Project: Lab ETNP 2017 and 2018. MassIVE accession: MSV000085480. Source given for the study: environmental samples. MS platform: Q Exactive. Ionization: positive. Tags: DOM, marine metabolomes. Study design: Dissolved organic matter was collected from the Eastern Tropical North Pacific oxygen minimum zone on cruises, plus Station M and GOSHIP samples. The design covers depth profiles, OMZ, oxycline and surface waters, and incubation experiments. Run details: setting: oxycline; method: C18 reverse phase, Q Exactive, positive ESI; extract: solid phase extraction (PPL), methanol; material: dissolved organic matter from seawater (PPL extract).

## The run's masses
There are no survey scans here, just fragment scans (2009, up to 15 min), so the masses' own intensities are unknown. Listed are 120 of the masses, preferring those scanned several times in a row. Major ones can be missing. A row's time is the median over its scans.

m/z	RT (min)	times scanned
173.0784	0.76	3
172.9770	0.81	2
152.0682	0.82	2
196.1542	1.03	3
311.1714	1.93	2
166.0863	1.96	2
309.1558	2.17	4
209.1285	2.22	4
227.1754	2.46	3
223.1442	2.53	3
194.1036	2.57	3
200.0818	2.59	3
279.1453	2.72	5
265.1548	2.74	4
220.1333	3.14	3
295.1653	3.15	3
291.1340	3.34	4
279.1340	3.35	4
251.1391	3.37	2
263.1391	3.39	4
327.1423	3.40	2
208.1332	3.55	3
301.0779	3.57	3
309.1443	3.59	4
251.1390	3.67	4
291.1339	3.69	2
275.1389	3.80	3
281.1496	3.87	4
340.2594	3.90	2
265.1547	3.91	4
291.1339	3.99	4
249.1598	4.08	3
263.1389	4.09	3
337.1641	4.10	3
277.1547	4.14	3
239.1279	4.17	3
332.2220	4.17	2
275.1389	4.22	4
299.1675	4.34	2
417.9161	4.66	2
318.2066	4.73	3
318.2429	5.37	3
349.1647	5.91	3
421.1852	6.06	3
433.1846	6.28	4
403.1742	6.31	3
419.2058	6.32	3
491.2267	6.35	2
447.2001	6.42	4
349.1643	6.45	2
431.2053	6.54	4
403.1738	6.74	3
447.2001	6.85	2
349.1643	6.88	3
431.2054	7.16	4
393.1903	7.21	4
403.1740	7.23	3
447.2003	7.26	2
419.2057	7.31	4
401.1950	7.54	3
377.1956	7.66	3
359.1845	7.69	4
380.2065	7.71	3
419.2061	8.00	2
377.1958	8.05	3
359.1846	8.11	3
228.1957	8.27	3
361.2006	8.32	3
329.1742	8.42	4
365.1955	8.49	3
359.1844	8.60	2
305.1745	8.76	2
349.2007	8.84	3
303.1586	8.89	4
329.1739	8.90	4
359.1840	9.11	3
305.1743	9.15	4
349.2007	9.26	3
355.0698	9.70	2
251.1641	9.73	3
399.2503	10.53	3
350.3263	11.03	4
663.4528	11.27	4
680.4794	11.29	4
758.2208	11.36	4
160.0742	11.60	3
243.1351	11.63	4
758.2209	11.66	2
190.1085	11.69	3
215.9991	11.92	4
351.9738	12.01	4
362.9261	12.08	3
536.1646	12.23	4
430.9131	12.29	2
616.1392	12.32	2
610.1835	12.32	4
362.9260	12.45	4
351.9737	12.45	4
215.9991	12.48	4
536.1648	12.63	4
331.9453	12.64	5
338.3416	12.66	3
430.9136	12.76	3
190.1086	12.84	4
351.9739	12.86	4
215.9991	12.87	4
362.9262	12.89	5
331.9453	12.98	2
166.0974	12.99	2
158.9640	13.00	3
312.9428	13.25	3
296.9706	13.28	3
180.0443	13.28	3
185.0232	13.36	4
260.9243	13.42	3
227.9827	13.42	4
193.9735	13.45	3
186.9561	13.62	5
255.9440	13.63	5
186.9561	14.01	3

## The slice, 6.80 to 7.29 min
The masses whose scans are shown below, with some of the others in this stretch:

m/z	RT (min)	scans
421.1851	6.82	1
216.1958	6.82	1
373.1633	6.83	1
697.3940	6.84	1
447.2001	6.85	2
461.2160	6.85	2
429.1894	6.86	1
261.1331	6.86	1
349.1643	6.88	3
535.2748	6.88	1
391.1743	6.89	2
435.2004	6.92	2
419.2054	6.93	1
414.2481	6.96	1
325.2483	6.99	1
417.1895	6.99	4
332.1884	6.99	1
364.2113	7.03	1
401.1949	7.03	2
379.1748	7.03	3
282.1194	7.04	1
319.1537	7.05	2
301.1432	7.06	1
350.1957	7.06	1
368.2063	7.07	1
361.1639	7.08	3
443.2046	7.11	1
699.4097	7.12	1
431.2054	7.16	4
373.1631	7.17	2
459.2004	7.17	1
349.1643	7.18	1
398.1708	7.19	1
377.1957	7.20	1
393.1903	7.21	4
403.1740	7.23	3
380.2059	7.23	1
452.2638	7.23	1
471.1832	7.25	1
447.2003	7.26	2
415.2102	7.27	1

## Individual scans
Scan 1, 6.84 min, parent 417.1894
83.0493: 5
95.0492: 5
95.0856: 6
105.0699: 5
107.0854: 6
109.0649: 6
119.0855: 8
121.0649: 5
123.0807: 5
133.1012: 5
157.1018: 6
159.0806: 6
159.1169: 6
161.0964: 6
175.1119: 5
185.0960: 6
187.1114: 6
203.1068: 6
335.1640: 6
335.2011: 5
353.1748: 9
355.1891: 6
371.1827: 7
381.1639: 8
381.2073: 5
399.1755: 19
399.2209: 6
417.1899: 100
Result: Composition C23H29O7+; not identified further. This scan alone may not settle the call. Confidence 0.93.
Fragment ions:
83.0493 = C5H7O+
95.0492 = C6H7O+
95.0856 = C7H11+
105.0699 = C8H9+
107.0854 = C8H11+
109.0649 = C7H9O+
119.0855 = C9H11+
121.0649 = C8H9O+
123.0807 = C8H11O+
133.1012 = C10H13+
157.1018 = C12H13+
159.0806 = C11H11O+
159.1169 = C12H15+
161.0964 = C11H13O+
175.1119 = C12H15O+
185.0960 = C13H13O+
187.1114 = C13H15O+
203.1068 = C13H15O2+
335.1640 = C22H23O3+
353.1748 = C22H25O4+ (CH2O2 + H2O lost)
355.1891 = C22H27O4+ (CH2O3 lost)
417.1899 = C23H29O7+ (precursor)

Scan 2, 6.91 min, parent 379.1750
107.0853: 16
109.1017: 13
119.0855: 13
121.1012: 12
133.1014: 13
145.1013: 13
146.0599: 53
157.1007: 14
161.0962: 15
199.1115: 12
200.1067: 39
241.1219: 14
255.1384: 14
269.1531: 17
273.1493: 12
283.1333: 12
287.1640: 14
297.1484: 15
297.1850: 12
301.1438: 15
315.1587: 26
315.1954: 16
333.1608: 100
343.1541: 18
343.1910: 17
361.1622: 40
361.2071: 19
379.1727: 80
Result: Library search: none. No formula scored well. Precursor loses 2 H2O to 343.1541, CH2O2 + H2O to 315.1587, C6H12O6 to 199.1115. Fragments with one fitting formula: 157.1007 C12H13+, 145.1013 C11H13+, 133.1014 C10H13+, 121.1012 C9H13+, 119.0855 C9H11+, 109.1017 C8H13+, 107.0853 C8H11+.

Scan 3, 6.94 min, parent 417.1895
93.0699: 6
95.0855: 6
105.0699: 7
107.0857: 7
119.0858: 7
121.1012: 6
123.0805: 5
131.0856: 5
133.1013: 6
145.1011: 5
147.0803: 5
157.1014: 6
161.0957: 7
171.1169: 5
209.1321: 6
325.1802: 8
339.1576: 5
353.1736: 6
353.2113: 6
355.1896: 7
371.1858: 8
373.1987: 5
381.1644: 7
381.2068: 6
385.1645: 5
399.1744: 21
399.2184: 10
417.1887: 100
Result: Best ion formula, uncertain: C23H29O7+. Confidence 0.58.
Fragment ions:
93.0699 = C7H9+
95.0855 = C7H11+
105.0699 = C8H9+
107.0857 = C8H11+
119.0858 = C9H11+
121.1012 = C9H13+
123.0805 = C8H11O+
131.0856 = C10H11+
133.1013 = C10H13+
145.1011 = C11H13+
147.0803 = C10H11O+
157.1014 = C12H13+
161.0957 = C11H13O+
171.1169 = C13H15+
209.1321 = C16H17+
325.1802 = C21H25O3+ (C2H4O4 lost)
353.1736 = C22H25O4+ (CH2O2 + H2O lost)
355.1896 = C22H27O4+ (CH2O3 lost)
371.1858 = C22H27O5+ (CH2O2 lost)
385.1645 = C22H25O6+ (CH4O lost)
417.1887 = C23H29O7+ (precursor)

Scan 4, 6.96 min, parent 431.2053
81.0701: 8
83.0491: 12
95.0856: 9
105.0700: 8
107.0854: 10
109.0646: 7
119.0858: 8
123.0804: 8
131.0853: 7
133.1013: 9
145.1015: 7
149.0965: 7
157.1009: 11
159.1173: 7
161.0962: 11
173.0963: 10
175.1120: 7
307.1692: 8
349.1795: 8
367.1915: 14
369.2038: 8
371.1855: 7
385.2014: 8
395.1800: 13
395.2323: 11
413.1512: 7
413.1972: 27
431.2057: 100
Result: Best ion formula, uncertain: C24H31O7+. Confidence 0.57.
Fragment ions:
81.0701 = C6H9+
83.0491 = C5H7O+
95.0856 = C7H11+
105.0700 = C8H9+
107.0854 = C8H11+
109.0646 = C7H9O+
119.0858 = C9H11+
123.0804 = C8H11O+
131.0853 = C10H11+
133.1013 = C10H13+
145.1015 = C11H13+
149.0965 = C10H13O+
157.1009 = C12H13+
159.1173 = C12H15+
161.0962 = C11H13O+
173.0963 = C12H13O+
175.1120 = C12H15O+
307.1692 = C21H23O2+
349.1795 = C23H25O3+
367.1915 = C23H27O4+ (CH2O2 + H2O lost)
371.1855 = C22H27O5+ (C2H4O2 lost)
385.2014 = C23H29O5+ (CH2O2 lost)
413.1972 = C24H29O6+ (H2O lost)
431.2057 = C24H31O7+ (precursor)

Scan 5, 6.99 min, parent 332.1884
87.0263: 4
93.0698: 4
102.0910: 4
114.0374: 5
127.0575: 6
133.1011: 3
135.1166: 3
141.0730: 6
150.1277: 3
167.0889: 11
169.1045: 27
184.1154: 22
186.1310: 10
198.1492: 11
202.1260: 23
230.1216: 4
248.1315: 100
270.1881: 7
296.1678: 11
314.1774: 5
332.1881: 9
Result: Ion C16H30NO4S+, likely [M+H]+ of C16H29NO4S; structure open. Confidence 0.91.
Fragment ions:
114.0374 = C5H8NS+
127.0575 = C7H11S+
141.0730 = C8H13S+
167.0889 = C10H15S+
169.1045 = C10H17S+
184.1154 = C10H18NS+
186.1310 = C10H20NS+
198.1492 = C11H20NO2+
202.1260 = C10H20NOS+
248.1315 = C11H22NO3S+ (C5H8O lost)
270.1881 = C15H28NOS+ (CH2O3 lost)
296.1678 = C16H26NO2S+ (2 H2O lost)
314.1774 = C16H28NO3S+ (H2O lost)
332.1881 = C16H30NO4S+ (precursor)

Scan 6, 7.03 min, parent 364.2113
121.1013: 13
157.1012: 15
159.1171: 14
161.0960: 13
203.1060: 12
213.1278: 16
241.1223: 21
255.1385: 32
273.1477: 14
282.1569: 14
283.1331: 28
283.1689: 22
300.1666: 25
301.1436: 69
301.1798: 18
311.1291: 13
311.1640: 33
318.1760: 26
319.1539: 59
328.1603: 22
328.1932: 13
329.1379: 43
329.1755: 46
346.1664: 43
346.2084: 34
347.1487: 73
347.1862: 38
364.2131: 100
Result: Ion C20H30NO5+, likely [M+NH4]+ of C20H26O5; structure open. Confidence 0.84.
Fragment ions:
121.1013 = C9H13+
157.1012 = C12H13+
159.1171 = C12H15+
161.0960 = C11H13O+
203.1060 = C13H15O2+
213.1278 = C15H17O+
255.1385 = C17H19O2+
273.1477 = C17H21O3+ (C3H9NO2 lost)
283.1331 = C18H19O3+
283.1689 = C19H23O2+
301.1436 = C18H21O4+
301.1798 = C19H25O3+ (CH5NO2 lost)
311.1640 = C20H23O3+ (2 H2O + NH3 lost)
319.1539 = C18H23O5+ (C2H7N lost)
329.1755 = C20H25O4+ (H2O + NH3 lost)
347.1862 = C20H27O5+ (NH3 lost)
364.2131 = C20H30NO5+ (precursor)

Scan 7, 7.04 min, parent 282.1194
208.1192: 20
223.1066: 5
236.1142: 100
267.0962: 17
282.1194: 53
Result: Ion C11H16N5O4+, likely [M+H]+ of C11H15N5O4; structure open. Confidence 0.96.
Fragment ions:
208.1192 = C9H14N5O+ (C2H2O3 lost)
236.1142 = C10H14N5O2+ (CH2O2 lost)
267.0962 = C10H13N5O4+•
282.1194 = C11H16N5O4+ (precursor)

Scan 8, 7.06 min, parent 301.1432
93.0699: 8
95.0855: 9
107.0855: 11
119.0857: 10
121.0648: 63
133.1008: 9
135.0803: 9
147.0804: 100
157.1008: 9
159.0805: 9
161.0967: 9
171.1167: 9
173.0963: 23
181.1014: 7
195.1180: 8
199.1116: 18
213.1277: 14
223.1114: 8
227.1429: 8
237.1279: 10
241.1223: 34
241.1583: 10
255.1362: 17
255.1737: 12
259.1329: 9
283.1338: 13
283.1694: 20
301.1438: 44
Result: Composition C18H21O4+; not identified further. Confidence 0.98.
Fragment ions:
93.0699 = C7H9+
95.0855 = C7H11+
107.0855 = C8H11+
119.0857 = C9H11+
121.0648 = C8H9O+
133.1008 = C10H13+
135.0803 = C9H11O+
147.0804 = C10H11O+
157.1008 = C12H13+
159.0805 = C11H11O+
161.0967 = C11H13O+
171.1167 = C13H15+
173.0963 = C12H13O+
181.1014 = C14H13+
199.1116 = C14H15O+
213.1277 = C15H17O+ (C3H4O3 lost)
223.1114 = C16H15O+ (C2H6O3 lost)
227.1429 = C16H19O+ (C2H2O3 lost)
237.1279 = C17H17O+ (CH2O2 + H2O lost)
241.1223 = C16H17O2+ (C2H4O2 lost)
259.1329 = C16H19O3+ (C2H2O lost)
283.1338 = C18H19O3+ (H2O lost)
301.1438 = C18H21O4+ (precursor)

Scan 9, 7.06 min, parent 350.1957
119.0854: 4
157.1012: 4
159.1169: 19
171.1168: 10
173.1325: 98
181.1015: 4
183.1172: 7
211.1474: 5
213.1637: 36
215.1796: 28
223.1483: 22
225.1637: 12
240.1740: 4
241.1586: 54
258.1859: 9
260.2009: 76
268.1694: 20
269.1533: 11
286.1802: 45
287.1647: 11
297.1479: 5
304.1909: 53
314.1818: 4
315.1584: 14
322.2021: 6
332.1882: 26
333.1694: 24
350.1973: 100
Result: Composition C19H28NO5+; not identified further. Confidence 0.99.
Fragment ions:
119.0854 = C9H11+
159.1169 = C12H15+
171.1168 = C13H15+
173.1325 = C13H17+
183.1172 = C14H15+
211.1474 = C16H19+
213.1637 = C16H21+
215.1796 = C16H23+
223.1483 = C17H19+
225.1637 = C17H21+
240.1740 = C17H22N+
241.1586 = C17H21O+
258.1859 = C17H24NO+ (C2H4O4 lost)
260.2009 = C17H26NO+ (C2H2O4 lost)
268.1694 = C18H22NO+
269.1533 = C18H21O2+
286.1802 = C18H24NO2+ (CH2O2 + H2O lost)
287.1647 = C18H23O3+ (CH5NO2 lost)
297.1479 = C19H21O3+ (2 H2O + NH3 lost)
304.1909 = C18H26NO3+ (CH2O2 lost)
315.1584 = C19H23O4+ (H2O + NH3 lost)
322.2021 = C18H28NO4+ (CO lost)
333.1694 = C19H25O5+ (NH3 lost)
350.1973 = C19H28NO5+ (precursor)

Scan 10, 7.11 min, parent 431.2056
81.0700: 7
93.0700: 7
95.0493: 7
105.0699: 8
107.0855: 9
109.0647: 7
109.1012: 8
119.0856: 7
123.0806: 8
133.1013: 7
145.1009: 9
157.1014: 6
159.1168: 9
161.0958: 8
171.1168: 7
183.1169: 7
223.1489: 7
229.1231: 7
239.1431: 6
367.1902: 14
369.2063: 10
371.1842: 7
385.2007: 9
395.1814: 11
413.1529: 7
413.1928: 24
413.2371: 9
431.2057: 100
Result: Ion C24H31O7+, likely [M+H]+ of C24H30O7; structure open. Confidence 0.82.
Fragment ions:
81.0700 = C6H9+
93.0700 = C7H9+
95.0493 = C6H7O+
105.0699 = C8H9+
107.0855 = C8H11+
109.0647 = C7H9O+
109.1012 = C8H13+
119.0856 = C9H11+
123.0806 = C8H11O+
133.1013 = C10H13+
145.1009 = C11H13+
157.1014 = C12H13+
159.1168 = C12H15+
161.0958 = C11H13O+
171.1168 = C13H15+
183.1169 = C14H15+
223.1489 = C17H19+
229.1231 = C15H17O2+
239.1431 = C17H19O+
367.1902 = C23H27O4+ (CH2O2 + H2O lost)
369.2063 = C23H29O4+ (CH2O3 lost)
371.1842 = C22H27O5+ (C2H4O2 lost)
385.2007 = C23H29O5+ (CH2O2 lost)
431.2057 = C24H31O7+ (precursor)

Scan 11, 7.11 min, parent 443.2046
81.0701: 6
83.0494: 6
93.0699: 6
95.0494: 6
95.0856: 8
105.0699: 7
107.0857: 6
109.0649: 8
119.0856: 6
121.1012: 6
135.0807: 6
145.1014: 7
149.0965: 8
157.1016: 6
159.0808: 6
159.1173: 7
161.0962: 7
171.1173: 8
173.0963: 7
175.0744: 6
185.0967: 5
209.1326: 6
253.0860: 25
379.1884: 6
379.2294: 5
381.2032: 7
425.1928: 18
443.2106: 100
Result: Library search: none. Tentative formulas, best first: C18H36O10P+, score 0.76; C23H32NaO7+, score 0.14. The first would be C18H35O10P as [M+H]+. If C18H36O10P+: fragment formulas: 425.1928 C18H34O9P+, 381.2032 C17H34O7P+, 379.1884 C17H32O7P+, 209.1326 C16H17+, 185.0967 C13H13O+, 175.0744 C11H11O2+, 173.0963 C12H13O+, 171.1173 C13H15+, 161.0962 C11H13O+, 159.1173 C12H15+, 159.0808 C11H11O+, 157.1016 C12H13+, 149.0965 C10H13O+, 145.1014 C11H13+, 135.0807 C9H11O+, 121.1012 C9H13+, 119.0856 C9H11+, 109.0649 C7H9O+, 107.0857 C8H11+, 105.0699 C8H9+, 95.0856 C7H11+, 95.0494 C6H7O+, 93.0699 C7H9+, 83.0494 C5H7O+, 81.0701 C6H9+. Precursor loses CH2O2 + H2O to 379.1884.

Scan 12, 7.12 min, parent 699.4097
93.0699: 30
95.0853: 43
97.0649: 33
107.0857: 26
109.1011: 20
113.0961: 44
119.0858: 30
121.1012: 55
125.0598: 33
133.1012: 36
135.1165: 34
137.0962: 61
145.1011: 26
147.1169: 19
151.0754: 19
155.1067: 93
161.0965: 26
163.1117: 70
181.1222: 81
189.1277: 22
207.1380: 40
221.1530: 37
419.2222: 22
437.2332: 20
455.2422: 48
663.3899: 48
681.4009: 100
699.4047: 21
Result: Best ion formula, uncertain: C40H59O10+. Confidence 0.89.
Fragment ions:
93.0699 = C7H9+
95.0853 = C7H11+
97.0649 = C6H9O+
107.0857 = C8H11+
109.1011 = C8H13+
113.0961 = C7H13O+
119.0858 = C9H11+
121.1012 = C9H13+
125.0598 = C7H9O2+
133.1012 = C10H13+
135.1165 = C10H15+
137.0962 = C9H13O+
145.1011 = C11H13+
147.1169 = C11H15+
151.0754 = C9H11O2+
155.1067 = C9H15O2+
161.0965 = C11H13O+
163.1117 = C11H15O+
181.1222 = C11H17O2+
189.1277 = C13H17O+
207.1380 = C13H19O2+
221.1530 = C14H21O2+
419.2222 = C27H31O4+
437.2332 = C27H33O5+
455.2422 = C27H35O6+
663.3899 = C40H55O8+ (2 H2O lost)
681.4009 = C40H57O9+ (H2O lost)
699.4047 = C40H59O10+ (precursor)

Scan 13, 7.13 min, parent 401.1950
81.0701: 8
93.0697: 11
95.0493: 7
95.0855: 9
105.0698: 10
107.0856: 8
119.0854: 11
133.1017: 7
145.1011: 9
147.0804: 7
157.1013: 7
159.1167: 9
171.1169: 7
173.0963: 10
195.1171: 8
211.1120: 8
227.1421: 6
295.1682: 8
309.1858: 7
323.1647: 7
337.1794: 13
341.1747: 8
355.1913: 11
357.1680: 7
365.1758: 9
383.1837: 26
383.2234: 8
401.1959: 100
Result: Ion C23H29O6+, likely [M+H]+ of C23H28O6; structure open. Confidence 0.78.
Fragment ions:
81.0701 = C6H9+
93.0697 = C7H9+
95.0493 = C6H7O+
95.0855 = C7H11+
105.0698 = C8H9+
107.0856 = C8H11+
119.0854 = C9H11+
133.1017 = C10H13+
145.1011 = C11H13+
147.0804 = C10H11O+
157.1013 = C12H13+
159.1167 = C12H15+
171.1169 = C13H15+
173.0963 = C12H13O+
195.1171 = C15H15+
211.1120 = C15H15O+
227.1421 = C16H19O+
295.1682 = C20H23O2+
309.1858 = C21H25O2+ (C2H4O4 lost)
323.1647 = C21H23O3+ (C2H6O3 lost)
337.1794 = C22H25O3+ (CH2O2 + H2O lost)
341.1747 = C21H25O4+ (C2H4O2 lost)
355.1913 = C22H27O4+ (CH2O2 lost)
365.1758 = C23H25O4+ (2 H2O lost)
401.1959 = C23H29O6+ (precursor)
Possible structures for C23H28O6 [M+H]+ (probability):
0.32 CC12CCC(=O)C=C1CC(C(=O)O)C1C3CCC4(CCC(=O)O4)C3(C)CC3OC312
0.06 CC12CC3OC34C(C3CC5(CC(=O)CCC54C)OC3=O)C1CCC21CCC(=O)O1
0.05 CC12CCC(=O)C=C1CC(C(=O)O)C1C2C(=O)CC2(C)C1CCC21CCC(=O)O1
0.04 CC12CCC(=O)C=C1C(O)C1C(=O)OC23CCC2(C)C(CCC24CCC(=O)O4)C13
0.53 other

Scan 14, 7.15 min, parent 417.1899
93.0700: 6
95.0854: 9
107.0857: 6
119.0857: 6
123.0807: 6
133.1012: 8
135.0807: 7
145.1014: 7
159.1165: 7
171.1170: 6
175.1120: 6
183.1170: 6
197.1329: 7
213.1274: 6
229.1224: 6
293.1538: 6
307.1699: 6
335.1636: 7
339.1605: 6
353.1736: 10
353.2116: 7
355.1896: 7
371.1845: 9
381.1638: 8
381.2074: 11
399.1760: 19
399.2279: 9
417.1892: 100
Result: Best ion formula, uncertain: C23H29O7+. Confidence 0.84.
Fragment ions:
93.0700 = C7H9+
95.0854 = C7H11+
107.0857 = C8H11+
119.0857 = C9H11+
123.0807 = C8H11O+
133.1012 = C10H13+
135.0807 = C9H11O+
145.1014 = C11H13+
159.1165 = C12H15+
171.1170 = C13H15+
175.1120 = C12H15O+
183.1170 = C14H15+
197.1329 = C15H17+
213.1274 = C15H17O+
229.1224 = C15H17O2+
293.1538 = C20H21O2+
307.1699 = C21H23O2+
335.1636 = C22H23O3+
353.1736 = C22H25O4+ (CH2O2 + H2O lost)
355.1896 = C22H27O4+ (CH2O3 lost)
371.1845 = C22H27O5+ (CH2O2 lost)
417.1892 = C23H29O7+ (precursor)

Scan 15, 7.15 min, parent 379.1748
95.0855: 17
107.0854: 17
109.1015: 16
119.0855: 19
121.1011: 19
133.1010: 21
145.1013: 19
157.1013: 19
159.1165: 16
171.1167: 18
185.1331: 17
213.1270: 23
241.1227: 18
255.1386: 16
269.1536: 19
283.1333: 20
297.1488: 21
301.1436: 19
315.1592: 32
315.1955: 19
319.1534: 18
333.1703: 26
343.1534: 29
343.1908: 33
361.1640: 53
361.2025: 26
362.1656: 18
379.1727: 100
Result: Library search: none. No formula scored well. Precursor loses H2O to 361.1640, 2 H2O to 343.1534, CH2O2 to 333.1703, CH2O2 + H2O to 315.1592. Fragments with one fitting formula: 171.1167 C13H15+, 159.1165 C12H15+, 157.1013 C12H13+, 145.1013 C11H13+, 133.1010 C10H13+, 121.1011 C9H13+, 119.0855 C9H11+, 109.1015 C8H13+, 107.0854 C8H11+, 95.0855 C7H11+.

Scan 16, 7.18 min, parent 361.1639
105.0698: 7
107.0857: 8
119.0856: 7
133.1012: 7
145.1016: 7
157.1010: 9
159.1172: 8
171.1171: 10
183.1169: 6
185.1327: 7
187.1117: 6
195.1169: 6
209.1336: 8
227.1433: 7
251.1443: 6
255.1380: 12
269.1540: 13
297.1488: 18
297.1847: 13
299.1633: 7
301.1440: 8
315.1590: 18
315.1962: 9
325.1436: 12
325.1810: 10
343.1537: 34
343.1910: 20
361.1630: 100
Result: Ion C20H25O6+, likely [M+H]+ of C20H24O6; structure open. Confidence 0.86.
Fragment ions:
105.0698 = C8H9+
107.0857 = C8H11+
119.0856 = C9H11+
133.1012 = C10H13+
145.1016 = C11H13+
157.1010 = C12H13+
159.1172 = C12H15+
171.1171 = C13H15+
183.1169 = C14H15+
185.1327 = C14H17+
187.1117 = C13H15O+
195.1169 = C15H15+
227.1433 = C16H19O+
255.1380 = C17H19O2+
269.1540 = C18H21O2+ (C2H4O4 lost)
297.1488 = C19H21O3+ (CH2O2 + H2O lost)
299.1633 = C19H23O3+ (CH2O3 lost)
301.1440 = C18H21O4+ (C2H4O2 lost)
315.1590 = C19H23O4+ (CH2O2 lost)
325.1436 = C20H21O4+ (2 H2O lost)
343.1537 = C20H23O5+ (H2O lost)
361.1630 = C20H25O6+ (precursor)

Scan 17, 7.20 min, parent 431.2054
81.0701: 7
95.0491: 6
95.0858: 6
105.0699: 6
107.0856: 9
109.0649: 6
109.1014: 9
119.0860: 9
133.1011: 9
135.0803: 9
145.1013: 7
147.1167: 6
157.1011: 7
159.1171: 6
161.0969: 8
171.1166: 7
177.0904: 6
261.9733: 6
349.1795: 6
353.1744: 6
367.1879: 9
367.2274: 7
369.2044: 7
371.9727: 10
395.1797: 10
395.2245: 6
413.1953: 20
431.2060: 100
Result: Best ion formula, uncertain: C24H31O7+. Confidence 0.87.
Fragment ions:
81.0701 = C6H9+
95.0491 = C6H7O+
95.0858 = C7H11+
105.0699 = C8H9+
107.0856 = C8H11+
109.0649 = C7H9O+
109.1014 = C8H13+
119.0860 = C9H11+
133.1011 = C10H13+
135.0803 = C9H11O+
145.1013 = C11H13+
147.1167 = C11H15+
157.1011 = C12H13+
159.1171 = C12H15+
161.0969 = C11H13O+
171.1166 = C13H15+
177.0904 = C11H13O2+
349.1795 = C23H25O3+
353.1744 = C22H25O4+ (C2H6O3 lost)
413.1953 = C24H29O6+ (H2O lost)
431.2060 = C24H31O7+ (precursor)

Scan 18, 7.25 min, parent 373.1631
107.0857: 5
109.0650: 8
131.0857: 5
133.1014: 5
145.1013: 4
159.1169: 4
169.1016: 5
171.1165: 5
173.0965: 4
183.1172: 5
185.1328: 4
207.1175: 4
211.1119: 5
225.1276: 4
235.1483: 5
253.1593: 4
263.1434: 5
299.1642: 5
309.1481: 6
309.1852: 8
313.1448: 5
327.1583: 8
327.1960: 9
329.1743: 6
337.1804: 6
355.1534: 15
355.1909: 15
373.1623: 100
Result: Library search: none. No formula scored well. Precursor loses H2O to 355.1534, CO2 to 329.1743, CH2O2 to 327.1583, CH2O2 + H2O to 309.1481. Fragments with one fitting formula: 171.1165 C13H15+, 169.1016 C13H13+, 159.1169 C12H15+, 145.1013 C11H13+, 133.1014 C10H13+, 131.0857 C10H11+, 109.0650 C7H9O+, 107.0857 C8H11+.

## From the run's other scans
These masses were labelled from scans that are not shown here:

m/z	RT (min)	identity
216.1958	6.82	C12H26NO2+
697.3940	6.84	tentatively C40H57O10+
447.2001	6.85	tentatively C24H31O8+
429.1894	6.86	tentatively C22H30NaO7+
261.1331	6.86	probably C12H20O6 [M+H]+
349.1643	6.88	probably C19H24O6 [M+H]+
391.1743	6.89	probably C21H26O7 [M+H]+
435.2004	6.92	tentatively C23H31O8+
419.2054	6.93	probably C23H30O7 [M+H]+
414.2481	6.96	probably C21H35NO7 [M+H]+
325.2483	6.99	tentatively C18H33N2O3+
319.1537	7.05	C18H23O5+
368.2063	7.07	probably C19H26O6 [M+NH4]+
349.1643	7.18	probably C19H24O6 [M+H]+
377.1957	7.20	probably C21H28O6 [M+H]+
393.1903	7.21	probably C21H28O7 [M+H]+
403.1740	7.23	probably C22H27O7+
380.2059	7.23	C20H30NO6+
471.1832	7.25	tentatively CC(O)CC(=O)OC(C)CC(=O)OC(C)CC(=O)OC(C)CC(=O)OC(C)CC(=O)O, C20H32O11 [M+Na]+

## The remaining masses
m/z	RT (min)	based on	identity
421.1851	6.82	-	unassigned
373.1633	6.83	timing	probably [M+H-H2O]+ of the molecule that gives 391.1743 (C21H26O7)
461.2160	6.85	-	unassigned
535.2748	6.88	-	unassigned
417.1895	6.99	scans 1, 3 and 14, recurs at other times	probably C23H29O7+ (perhaps background, or a peak's tail)
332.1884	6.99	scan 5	probably C16H29NO4S [M+H]+
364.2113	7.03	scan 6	probably C20H26O5 [M+NH4]+
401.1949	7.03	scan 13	probably C23H28O6 [M+H]+
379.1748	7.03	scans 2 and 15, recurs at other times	unassigned (perhaps background, or a peak's tail)
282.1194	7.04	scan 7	probably C11H15N5O4 [M+H]+
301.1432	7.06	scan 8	C18H21O4+
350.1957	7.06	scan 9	C19H28NO5+
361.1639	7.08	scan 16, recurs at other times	probably C20H24O6 [M+H]+ (perhaps background, or a peak's tail)
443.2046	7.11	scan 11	unassigned
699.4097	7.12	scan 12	tentatively C40H59O10+
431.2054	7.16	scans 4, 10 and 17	probably C24H30O7 [M+H]+
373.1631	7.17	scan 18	unassigned
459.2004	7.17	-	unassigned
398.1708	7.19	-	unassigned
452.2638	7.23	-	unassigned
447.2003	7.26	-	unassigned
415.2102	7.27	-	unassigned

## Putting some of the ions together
- At 6.89 min, 2 masses probably come from one molecule, C21H26O7: 391.1743 [M+H]+ and 373.1633 [M+H-H2O]+.